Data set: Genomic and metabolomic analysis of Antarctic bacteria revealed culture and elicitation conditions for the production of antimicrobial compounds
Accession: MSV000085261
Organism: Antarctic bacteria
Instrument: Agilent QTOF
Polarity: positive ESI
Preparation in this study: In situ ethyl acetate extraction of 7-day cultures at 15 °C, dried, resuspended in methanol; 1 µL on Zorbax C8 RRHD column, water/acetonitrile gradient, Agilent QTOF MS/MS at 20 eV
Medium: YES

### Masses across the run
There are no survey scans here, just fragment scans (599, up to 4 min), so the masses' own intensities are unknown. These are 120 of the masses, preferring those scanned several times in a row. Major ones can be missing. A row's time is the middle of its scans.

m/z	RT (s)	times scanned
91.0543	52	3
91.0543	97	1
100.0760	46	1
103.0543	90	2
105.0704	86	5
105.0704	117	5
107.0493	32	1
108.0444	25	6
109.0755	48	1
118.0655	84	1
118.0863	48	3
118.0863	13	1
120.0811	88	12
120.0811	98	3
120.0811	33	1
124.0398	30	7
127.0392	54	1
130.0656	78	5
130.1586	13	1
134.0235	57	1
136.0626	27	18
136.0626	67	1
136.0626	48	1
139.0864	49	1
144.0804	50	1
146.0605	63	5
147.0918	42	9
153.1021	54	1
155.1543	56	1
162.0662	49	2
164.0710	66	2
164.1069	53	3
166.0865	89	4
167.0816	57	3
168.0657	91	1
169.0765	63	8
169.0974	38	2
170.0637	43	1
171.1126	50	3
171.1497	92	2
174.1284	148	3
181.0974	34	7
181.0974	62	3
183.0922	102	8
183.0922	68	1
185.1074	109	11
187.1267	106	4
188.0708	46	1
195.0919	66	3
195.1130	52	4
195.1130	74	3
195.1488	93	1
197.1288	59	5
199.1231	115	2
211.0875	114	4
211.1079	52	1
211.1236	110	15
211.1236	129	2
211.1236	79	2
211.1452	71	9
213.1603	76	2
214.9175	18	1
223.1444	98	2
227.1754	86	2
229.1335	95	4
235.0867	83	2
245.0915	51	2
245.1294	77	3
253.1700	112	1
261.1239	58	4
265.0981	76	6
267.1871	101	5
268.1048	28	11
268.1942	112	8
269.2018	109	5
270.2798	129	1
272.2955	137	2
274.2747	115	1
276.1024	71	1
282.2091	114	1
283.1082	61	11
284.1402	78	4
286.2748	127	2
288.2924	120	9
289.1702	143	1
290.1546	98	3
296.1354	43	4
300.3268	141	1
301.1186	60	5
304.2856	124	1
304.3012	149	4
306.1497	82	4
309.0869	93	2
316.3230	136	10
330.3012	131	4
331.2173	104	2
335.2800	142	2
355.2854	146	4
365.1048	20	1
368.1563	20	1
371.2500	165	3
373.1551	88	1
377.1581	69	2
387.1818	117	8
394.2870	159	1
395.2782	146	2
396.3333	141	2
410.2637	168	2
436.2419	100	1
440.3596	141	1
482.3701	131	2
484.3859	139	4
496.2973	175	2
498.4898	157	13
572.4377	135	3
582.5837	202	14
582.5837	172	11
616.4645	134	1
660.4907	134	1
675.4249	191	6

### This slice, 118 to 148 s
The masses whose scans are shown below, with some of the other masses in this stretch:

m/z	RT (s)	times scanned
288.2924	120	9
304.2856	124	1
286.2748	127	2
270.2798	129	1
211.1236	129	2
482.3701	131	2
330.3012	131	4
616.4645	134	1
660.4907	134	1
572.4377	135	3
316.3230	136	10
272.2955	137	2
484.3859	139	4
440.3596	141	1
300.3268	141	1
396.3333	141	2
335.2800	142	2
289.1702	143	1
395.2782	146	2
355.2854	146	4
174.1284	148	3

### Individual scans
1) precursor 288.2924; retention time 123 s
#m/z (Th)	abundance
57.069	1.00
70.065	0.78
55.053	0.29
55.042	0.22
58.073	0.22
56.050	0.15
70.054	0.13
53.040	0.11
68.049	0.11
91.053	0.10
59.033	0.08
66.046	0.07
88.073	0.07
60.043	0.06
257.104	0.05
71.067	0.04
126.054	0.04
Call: Fragments with one fitting formula: 70.065 C4H8N+, 60.043 C2H6NO+, 57.069 C4H9+, 56.050 C3H6N+, 55.053 C4H7+, 53.040 C4H5+.

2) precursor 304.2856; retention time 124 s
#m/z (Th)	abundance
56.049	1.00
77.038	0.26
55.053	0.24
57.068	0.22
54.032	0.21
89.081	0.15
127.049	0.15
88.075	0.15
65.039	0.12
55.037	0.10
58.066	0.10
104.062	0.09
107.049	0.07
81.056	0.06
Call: Best ion formula, uncertain: C17H38NO3+. A better scan would help confirm this.
Peak formulas, by exact mass:
m/z 55.053 C4H7+
m/z 56.049 C3H6N+
m/z 57.068 C4H9+
m/z 58.066 C3H8N+
m/z 65.039 C5H5+
m/z 77.038 C6H5+
m/z 88.075 C4H10NO+

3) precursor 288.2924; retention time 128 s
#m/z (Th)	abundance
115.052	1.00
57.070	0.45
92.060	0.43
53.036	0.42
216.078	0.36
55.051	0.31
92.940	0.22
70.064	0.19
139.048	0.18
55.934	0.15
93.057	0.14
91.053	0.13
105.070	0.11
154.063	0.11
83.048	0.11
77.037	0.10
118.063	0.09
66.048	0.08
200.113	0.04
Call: Fragments with one fitting formula: 70.064 C4H8N+, 57.070 C4H9+.

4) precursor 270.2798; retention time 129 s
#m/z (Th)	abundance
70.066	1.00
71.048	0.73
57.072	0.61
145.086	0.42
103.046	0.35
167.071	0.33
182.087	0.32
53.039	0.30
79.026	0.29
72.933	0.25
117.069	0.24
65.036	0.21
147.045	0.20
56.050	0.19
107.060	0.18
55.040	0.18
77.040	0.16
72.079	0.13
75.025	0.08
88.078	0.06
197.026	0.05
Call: Ion formula C17H36NO+; adduct and structure open. A better scan would help confirm this. Some main peaks are unassigned, so the spectrum may be mixed.

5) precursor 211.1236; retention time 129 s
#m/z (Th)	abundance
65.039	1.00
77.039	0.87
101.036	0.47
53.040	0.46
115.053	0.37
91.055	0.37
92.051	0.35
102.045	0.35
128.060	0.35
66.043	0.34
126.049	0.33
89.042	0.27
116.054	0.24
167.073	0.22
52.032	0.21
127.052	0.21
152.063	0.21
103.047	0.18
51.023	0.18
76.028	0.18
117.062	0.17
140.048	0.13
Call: Fragments with one fitting formula: 91.055 C7H7+, 77.039 C6H5+, 65.039 C5H5+, 51.023 C4H3+.

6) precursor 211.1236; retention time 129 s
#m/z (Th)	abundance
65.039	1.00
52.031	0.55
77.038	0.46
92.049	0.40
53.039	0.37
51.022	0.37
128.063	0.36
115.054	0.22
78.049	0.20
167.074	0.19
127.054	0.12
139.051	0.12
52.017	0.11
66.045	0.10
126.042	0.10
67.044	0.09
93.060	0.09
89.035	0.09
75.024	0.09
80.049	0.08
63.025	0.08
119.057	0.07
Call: Best ion formula, uncertain: C14H15N2+.
Peak formulas, by exact mass:
m/z 51.022 C4H3+ loss of C10H12N2
m/z 52.017 C3H2N+ loss of C11H13N
m/z 53.039 C4H5+ loss of C10H10N2
m/z 65.039 C5H5+ loss of C9H10N2
m/z 77.038 C6H5+ loss of C8H10N2
m/z 80.049 C5H6N+ loss of C9H9N
m/z 92.049 C6H6N+ loss of C8H9N
m/z 115.054 C9H7+ loss of C5H8N2
m/z 127.054 C10H7+ loss of C4H8N2

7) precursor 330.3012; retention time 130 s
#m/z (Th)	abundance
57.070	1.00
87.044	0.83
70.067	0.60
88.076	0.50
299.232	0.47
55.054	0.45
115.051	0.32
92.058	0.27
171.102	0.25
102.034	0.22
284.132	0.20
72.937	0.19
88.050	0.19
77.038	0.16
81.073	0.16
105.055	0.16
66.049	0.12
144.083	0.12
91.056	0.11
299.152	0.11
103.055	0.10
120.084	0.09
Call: Best ion formula, uncertain: C19H40NO3+.
Peak formulas, by exact mass:
m/z 55.054 C4H7+
m/z 57.070 C4H9+
m/z 77.038 C6H5+
m/z 87.044 C4H7O2+
m/z 88.076 C4H10NO+
m/z 103.055 C8H7+
m/z 105.055 C4H9O3+
m/z 171.102 C9H15O3+

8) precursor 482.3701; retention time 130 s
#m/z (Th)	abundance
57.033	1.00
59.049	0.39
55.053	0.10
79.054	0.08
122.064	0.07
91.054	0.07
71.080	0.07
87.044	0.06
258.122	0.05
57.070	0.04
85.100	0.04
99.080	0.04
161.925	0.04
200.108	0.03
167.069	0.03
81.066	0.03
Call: Ranked ion formulas (unconfirmed): C24H52NO8+ 0.10. Fragments with one fitting formula: 91.054 C7H7+, 87.044 C4H7O2+, 79.054 C6H7+, 59.049 C3H7O+, 57.033 C3H5O+, 55.053 C4H7+.

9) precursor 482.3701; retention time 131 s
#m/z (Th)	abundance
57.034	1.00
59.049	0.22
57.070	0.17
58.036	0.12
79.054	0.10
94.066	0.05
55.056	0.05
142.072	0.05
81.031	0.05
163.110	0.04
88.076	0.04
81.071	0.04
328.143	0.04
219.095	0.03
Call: Fragments with one fitting formula: 94.066 C6H8N+, 79.054 C6H7+, 59.049 C3H7O+, 57.070 C4H9+, 57.034 C3H5O+.

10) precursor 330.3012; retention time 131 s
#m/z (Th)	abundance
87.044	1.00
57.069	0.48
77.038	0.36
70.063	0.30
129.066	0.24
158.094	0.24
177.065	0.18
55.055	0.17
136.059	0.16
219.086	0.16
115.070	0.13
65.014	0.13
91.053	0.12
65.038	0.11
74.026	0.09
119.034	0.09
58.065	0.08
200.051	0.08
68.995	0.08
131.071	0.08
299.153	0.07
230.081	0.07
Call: Ion formula C19H40NO3+; adduct and structure open. A better scan would help confirm this.
Peak formulas, by exact mass:
m/z 55.055 C4H7+
m/z 57.069 C4H9+
m/z 58.065 C3H8N+
m/z 65.038 C5H5+
m/z 68.995 C3HO2+
m/z 77.038 C6H5+
m/z 87.044 C4H7O2+
m/z 91.053 C7H7+

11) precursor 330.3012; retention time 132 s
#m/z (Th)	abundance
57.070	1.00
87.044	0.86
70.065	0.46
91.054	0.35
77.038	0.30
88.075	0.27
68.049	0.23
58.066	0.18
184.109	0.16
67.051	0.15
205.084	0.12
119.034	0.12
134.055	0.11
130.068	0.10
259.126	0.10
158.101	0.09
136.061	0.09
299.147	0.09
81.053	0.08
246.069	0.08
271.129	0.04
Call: Best ion formula, uncertain: C19H40NO3+.
Peak formulas, by exact mass:
m/z 57.070 C4H9+
m/z 58.066 C3H8N+
m/z 68.049 C4H6N+
m/z 70.065 C4H8N+
m/z 77.038 C6H5+
m/z 87.044 C4H7O2+
m/z 88.075 C4H10NO+
m/z 91.054 C7H7+

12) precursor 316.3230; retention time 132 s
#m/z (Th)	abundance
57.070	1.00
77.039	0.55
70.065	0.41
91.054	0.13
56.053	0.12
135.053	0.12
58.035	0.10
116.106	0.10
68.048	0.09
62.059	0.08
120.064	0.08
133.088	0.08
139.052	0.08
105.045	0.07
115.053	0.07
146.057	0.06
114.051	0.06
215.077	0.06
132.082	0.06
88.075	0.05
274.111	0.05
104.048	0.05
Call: Best ion formula, uncertain: C19H42NO2+. A better scan would help confirm this.
Ranked candidates for C19H38O2 [M+NH4]+:
FA 19:0, CCCCCCCCCCCCCCCCCCC(=O)O (17%)
Isopropyl palmitate, CCCCCCCCCCCCCCCC(=O)OC(C)C (7%)
Methyl stearate, CCCCCCCCCCCCCCCCCC(=O)OC (7%)
other (69%)
Peak formulas, by exact mass:
m/z 57.070 C4H9+
m/z 62.059 C2H8NO+
m/z 68.048 C4H6N+
m/z 70.065 C4H8N+
m/z 88.075 C4H10NO+
m/z 116.106 C6H14NO+

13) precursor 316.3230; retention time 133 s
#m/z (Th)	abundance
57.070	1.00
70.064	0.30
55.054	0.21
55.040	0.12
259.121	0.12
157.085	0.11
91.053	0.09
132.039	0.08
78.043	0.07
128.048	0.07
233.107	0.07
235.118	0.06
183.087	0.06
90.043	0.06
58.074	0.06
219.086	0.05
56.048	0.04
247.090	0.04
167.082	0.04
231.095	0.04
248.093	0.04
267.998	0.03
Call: Tentatively 2-[2-hydroxyethyl(pentadecyl)amino]ethanol, CCCCCCCCCCCCCCCN(CCO)CCO or a related isomer (C19H41NO2, [M+H]+). A better scan would help confirm this.
Peak formulas, by exact mass:
m/z 55.054 C4H7+
m/z 57.070 C4H9+
m/z 70.064 C4H8N+

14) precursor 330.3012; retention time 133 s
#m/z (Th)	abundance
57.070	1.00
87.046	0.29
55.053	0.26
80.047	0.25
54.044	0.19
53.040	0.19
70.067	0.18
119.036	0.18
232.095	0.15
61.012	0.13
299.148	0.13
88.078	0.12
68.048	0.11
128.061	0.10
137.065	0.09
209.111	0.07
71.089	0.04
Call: Best ion formula, uncertain: C19H40NO3+.

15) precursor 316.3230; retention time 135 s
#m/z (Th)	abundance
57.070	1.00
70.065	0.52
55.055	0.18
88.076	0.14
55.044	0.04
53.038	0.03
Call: Tentatively 2-[2-hydroxyethyl(pentadecyl)amino]ethanol, CCCCCCCCCCCCCCCN(CCO)CCO or a related isomer (C19H41NO2, [M+H]+). Class: Organonitrogen compounds.
Peak formulas, by exact mass:
m/z 55.055 C4H7+
m/z 57.070 C4H9+
m/z 70.065 C4H8N+
m/z 88.076 C4H10NO+

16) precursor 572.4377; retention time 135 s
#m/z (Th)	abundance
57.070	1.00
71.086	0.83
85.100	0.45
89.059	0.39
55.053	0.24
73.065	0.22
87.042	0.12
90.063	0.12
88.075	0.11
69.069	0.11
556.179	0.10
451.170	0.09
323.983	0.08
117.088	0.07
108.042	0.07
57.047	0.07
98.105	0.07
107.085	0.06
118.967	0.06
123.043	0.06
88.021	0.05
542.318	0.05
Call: Tentatively CCCCCCCCCCOCCOCCOCCOCCOCCOCCOCCOCCOCCO or a related isomer (C28H58O10, [M+NH4]+). Class: Organooxygen compounds.
Peak formulas, by exact mass:
m/z 55.053 C4H7+
m/z 57.070 C4H9+
m/z 69.069 C5H9+
m/z 71.086 C5H11+
m/z 73.065 C4H9O+
m/z 85.100 C6H13+
m/z 89.059 C4H9O2+
m/z 107.085 C8H11+
m/z 123.043 C7H7O2+

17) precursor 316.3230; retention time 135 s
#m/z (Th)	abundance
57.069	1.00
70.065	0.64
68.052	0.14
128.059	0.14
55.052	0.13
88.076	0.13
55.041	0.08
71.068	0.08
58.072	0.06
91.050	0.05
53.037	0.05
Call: Tentatively 2-[2-hydroxyethyl(pentadecyl)amino]ethanol, CCCCCCCCCCCCCCCN(CCO)CCO or a related isomer (C19H41NO2, [M+H]+). Class: Organonitrogen compounds.
Peak formulas, by exact mass:
m/z 53.037 C4H5+
m/z 55.052 C4H7+
m/z 57.069 C4H9+
m/z 70.065 C4H8N+
m/z 88.076 C4H10NO+

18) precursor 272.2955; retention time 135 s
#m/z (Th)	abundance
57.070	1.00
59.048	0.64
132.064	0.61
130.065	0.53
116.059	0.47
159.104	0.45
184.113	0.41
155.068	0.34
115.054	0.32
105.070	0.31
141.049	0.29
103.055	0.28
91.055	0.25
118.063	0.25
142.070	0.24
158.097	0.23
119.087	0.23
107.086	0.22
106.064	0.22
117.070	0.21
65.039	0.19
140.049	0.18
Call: Best ion formula, uncertain: C17H38NO+. A better scan would help confirm this.

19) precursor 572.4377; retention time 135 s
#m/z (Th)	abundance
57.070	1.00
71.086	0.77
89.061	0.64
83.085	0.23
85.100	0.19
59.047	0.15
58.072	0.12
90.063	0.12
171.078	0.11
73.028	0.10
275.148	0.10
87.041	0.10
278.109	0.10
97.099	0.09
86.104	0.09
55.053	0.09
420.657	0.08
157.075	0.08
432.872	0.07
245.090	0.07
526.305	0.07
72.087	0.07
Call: Tentatively CCCCCCCCCCOCCOCCOCCOCCOCCOCCOCCOCCOCCO or a related isomer (C28H58O10, [M+NH4]+).
Peak formulas, by exact mass:
m/z 55.053 C4H7+
m/z 57.070 C4H9+
m/z 71.086 C5H11+
m/z 73.028 C3H5O2+
m/z 83.085 C6H11+
m/z 85.100 C6H13+
m/z 89.061 C4H9O2+
m/z 97.099 C7H13+
m/z 275.148 C13H23O6+

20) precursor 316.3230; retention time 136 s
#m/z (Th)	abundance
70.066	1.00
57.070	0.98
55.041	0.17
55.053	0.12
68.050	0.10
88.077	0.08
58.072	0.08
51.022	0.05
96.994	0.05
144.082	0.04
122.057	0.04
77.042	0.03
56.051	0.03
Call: Tentatively 2-[2-hydroxyethyl(pentadecyl)amino]ethanol, CCCCCCCCCCCCCCCN(CCO)CCO or a related isomer (C19H41NO2, [M+H]+).
Peak formulas, by exact mass:
m/z 51.022 C4H3+
m/z 55.053 C4H7+
m/z 57.070 C4H9+
m/z 68.050 C4H6N+
m/z 70.066 C4H8N+

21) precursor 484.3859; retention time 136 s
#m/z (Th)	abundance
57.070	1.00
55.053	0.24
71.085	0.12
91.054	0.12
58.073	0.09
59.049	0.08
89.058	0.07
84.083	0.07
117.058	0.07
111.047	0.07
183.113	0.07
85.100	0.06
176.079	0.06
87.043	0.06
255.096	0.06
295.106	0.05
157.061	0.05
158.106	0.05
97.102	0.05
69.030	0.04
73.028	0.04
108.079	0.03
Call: Likely formula C24H50O8 ([M+NH4]+, ion C24H54NO8+). A better scan would help confirm this.
Ranked candidates for C24H50O8 [M+NH4]+:
CCCCCCCCCCOCCOCCOCCOCCOCCOCCOCCO (39%)
other (61%)
Peak formulas, by exact mass:
m/z 55.053 C4H7+
m/z 57.070 C4H9+
m/z 59.049 C3H7O+
m/z 71.085 C5H11+
m/z 85.100 C6H13+
m/z 87.043 C4H7O2+
m/z 89.058 C4H9O2+
m/z 91.054 C7H7+
m/z 97.102 C7H13+

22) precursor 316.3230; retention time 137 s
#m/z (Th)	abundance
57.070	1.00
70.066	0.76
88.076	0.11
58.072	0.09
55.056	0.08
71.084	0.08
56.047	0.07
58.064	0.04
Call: Tentatively 2-[2-hydroxyethyl(pentadecyl)amino]ethanol, CCCCCCCCCCCCCCCN(CCO)CCO or a related isomer (C19H41NO2, [M+H]+).
Peak formulas, by exact mass:
m/z 55.056 C4H7+
m/z 57.070 C4H9+
m/z 58.064 C3H8N+
m/z 70.066 C4H8N+
m/z 71.084 C5H11+
m/z 88.076 C4H10NO+

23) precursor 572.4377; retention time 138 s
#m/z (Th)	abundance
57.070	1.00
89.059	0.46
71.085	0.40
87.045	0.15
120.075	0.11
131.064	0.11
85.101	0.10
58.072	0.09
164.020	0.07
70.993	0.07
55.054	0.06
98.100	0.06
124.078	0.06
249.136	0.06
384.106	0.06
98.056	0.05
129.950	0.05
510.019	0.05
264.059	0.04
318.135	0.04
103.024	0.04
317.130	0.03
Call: Tentatively CCCCCCCCCCOCCOCCOCCOCCOCCOCCOCCOCCOCCO or a related isomer (C28H58O10, [M+NH4]+).
Peak formulas, by exact mass:
m/z 55.054 C4H7+
m/z 57.070 C4H9+
m/z 71.085 C5H11+
m/z 85.101 C6H13+
m/z 87.045 C4H7O2+
m/z 89.059 C4H9O2+
m/z 164.020 C4H6NO6+

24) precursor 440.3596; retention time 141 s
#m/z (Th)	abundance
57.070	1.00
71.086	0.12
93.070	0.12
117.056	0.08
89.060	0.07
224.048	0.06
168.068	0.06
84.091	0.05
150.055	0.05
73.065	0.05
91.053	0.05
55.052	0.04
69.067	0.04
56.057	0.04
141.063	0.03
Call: Likely formula C22H46O7 ([M+NH4]+, ion C22H50NO7+).
Ranked candidates for C22H46O7 [M+NH4]+:
CCCCCCCCCCOCCOCCOCCOCCOCCOCCO (50%)
other (50%)
Peak formulas, by exact mass:
m/z 57.070 C4H9+
m/z 71.086 C5H11+
m/z 73.065 C4H9O+
m/z 89.060 C4H9O2+
m/z 91.053 C7H7+
m/z 93.070 C7H9+

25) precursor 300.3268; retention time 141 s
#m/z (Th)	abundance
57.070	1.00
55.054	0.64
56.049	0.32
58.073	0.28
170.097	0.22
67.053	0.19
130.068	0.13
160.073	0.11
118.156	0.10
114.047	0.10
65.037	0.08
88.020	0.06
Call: Best ion formula, uncertain: C19H42NO+. A better scan would help confirm this.
Peak formulas, by exact mass:
m/z 55.054 C4H7+
m/z 56.049 C3H6N+
m/z 57.070 C4H9+
m/z 67.053 C5H7+

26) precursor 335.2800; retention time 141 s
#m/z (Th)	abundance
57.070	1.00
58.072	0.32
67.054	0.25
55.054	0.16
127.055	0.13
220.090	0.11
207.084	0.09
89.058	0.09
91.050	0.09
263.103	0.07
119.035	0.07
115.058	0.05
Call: Likely formula C18H38O5 ([M+H]+, ion C18H39O5+). A better scan would help confirm this.
Ranked candidates for C18H38O5 [M+H]+:
2-[2-[2-(2-decoxyethoxy)ethoxy]ethoxy]ethanol, CCCCCCCCCCOCCOCCOCCOCCO (31%)
2-[2-(2-dodecylperoxyethoxy)ethoxy]ethanol, CCCCCCCCCCCCOOCCOCCOCCO (3%)
other (66%)
Peak formulas, by exact mass:
m/z 55.054 C4H7+
m/z 57.070 C4H9+
m/z 67.054 C5H7+
m/z 119.035 C4H7O4+

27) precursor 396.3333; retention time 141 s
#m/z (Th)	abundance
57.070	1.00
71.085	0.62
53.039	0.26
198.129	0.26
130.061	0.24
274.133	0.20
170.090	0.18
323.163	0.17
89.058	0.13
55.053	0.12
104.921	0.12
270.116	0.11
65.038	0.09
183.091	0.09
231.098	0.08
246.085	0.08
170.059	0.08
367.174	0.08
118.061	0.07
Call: Likely formula C20H42O6 ([M+NH4]+, ion C20H46NO6+). Class: Organooxygen compounds. A better scan would help confirm this.
Ranked candidates for C20H42O6 [M+NH4]+:
2-[2-[2-[2-(2-decoxyethoxy)ethoxy]ethoxy]ethoxy]ethanol, CCCCCCCCCCOCCOCCOCCOCCOCCO (27%)
CCCCCCC(C)CCOCCOCCOCCOCCOCCO (4%)
other (69%)
Peak formulas, by exact mass:
m/z 53.039 C4H5+
m/z 55.053 C4H7+
m/z 57.070 C4H9+
m/z 65.038 C5H5+
m/z 71.085 C5H11+
m/z 89.058 C4H9O2+

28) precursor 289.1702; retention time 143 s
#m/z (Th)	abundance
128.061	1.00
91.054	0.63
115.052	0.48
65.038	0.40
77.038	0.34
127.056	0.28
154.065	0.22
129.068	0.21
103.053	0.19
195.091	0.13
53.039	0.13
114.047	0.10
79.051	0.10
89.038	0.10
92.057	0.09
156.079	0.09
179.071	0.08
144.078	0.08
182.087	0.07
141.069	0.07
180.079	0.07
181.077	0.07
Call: Ranked ion formulas (unconfirmed): C20H21N2+ 0.44. Fragments with one fitting formula: 89.038 C7H5+, 77.038 C6H5+, 65.038 C5H5+, 53.039 C4H5+.

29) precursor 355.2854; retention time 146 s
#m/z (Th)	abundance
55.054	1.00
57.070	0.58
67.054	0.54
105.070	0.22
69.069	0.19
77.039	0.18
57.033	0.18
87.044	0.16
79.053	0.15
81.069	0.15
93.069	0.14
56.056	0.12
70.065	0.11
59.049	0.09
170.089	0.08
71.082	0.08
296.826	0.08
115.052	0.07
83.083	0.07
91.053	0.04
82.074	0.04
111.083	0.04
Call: Fragments with one fitting formula: 105.070 C8H9+, 87.044 C4H7O2+, 77.039 C6H5+, 70.065 C4H8N+, 69.069 C5H9+, 67.054 C5H7+, 59.049 C3H7O+, 57.070 C4H9+, 57.033 C3H5O+, 55.054 C4H7+.

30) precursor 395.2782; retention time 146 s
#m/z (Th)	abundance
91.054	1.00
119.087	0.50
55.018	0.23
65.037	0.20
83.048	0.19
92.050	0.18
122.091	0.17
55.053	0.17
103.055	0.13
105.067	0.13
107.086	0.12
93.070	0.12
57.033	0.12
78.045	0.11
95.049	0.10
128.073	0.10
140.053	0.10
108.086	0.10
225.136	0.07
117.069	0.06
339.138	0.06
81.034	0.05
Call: Best ion formula, uncertain: C23H39O5+. A better scan would help confirm this.
Ranked candidates for C23H38O5 [M+H]+:
Gemeprost, CCCCC(C)(C)C(O)C=CC1C(O)CC(=O)C1CCCCC=CC(=O)OC (26%)
other (74%)
Peak formulas, by exact mass:
m/z 55.018 C3H3O+
m/z 55.053 C4H7+
m/z 57.033 C3H5O+
m/z 65.037 C5H5+
m/z 81.034 C5H5O+
m/z 83.048 C5H7O+
m/z 91.054 C7H7+
m/z 93.070 C7H9+
m/z 95.049 C6H7O+
m/z 103.055 C8H7+
m/z 107.086 C8H11+
m/z 117.069 C9H9+
m/z 119.087 C9H11+

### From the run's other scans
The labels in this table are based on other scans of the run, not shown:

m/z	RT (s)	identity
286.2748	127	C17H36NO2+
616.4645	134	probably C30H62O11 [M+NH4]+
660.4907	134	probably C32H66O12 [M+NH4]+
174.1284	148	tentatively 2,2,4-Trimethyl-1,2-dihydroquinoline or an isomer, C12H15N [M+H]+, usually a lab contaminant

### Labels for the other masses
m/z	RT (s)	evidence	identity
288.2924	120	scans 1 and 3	unknown
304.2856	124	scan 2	tentatively C17H38NO3+
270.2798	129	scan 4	probably C17H36NO+ (the spectrum may be mixed)
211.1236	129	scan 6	tentatively C14H15N2+
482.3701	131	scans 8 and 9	unknown
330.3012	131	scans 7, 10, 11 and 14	tentatively C19H40NO3+
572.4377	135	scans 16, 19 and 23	tentatively CCCCCCCCCCOCCOCCOCCOCCOCCOCCOCCOCCOCCO or an isomer, C28H58O10 [M+NH4]+, usually a lab contaminant
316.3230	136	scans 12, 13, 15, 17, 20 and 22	tentatively 2-[2-hydroxyethyl(pentadecyl)amino]ethanol or an isomer, C19H41NO2 [M+H]+, usually a lab contaminant
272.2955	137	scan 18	tentatively C17H38NO+
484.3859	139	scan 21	probably C24H50O8 [M+NH4]+
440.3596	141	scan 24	probably C22H46O7 [M+NH4]+
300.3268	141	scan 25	tentatively C19H42NO+
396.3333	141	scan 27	probably C20H42O6 [M+NH4]+
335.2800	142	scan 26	probably C18H38O5 [M+H]+
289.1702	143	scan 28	unknown
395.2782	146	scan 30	tentatively C23H39O5+
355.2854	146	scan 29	unknown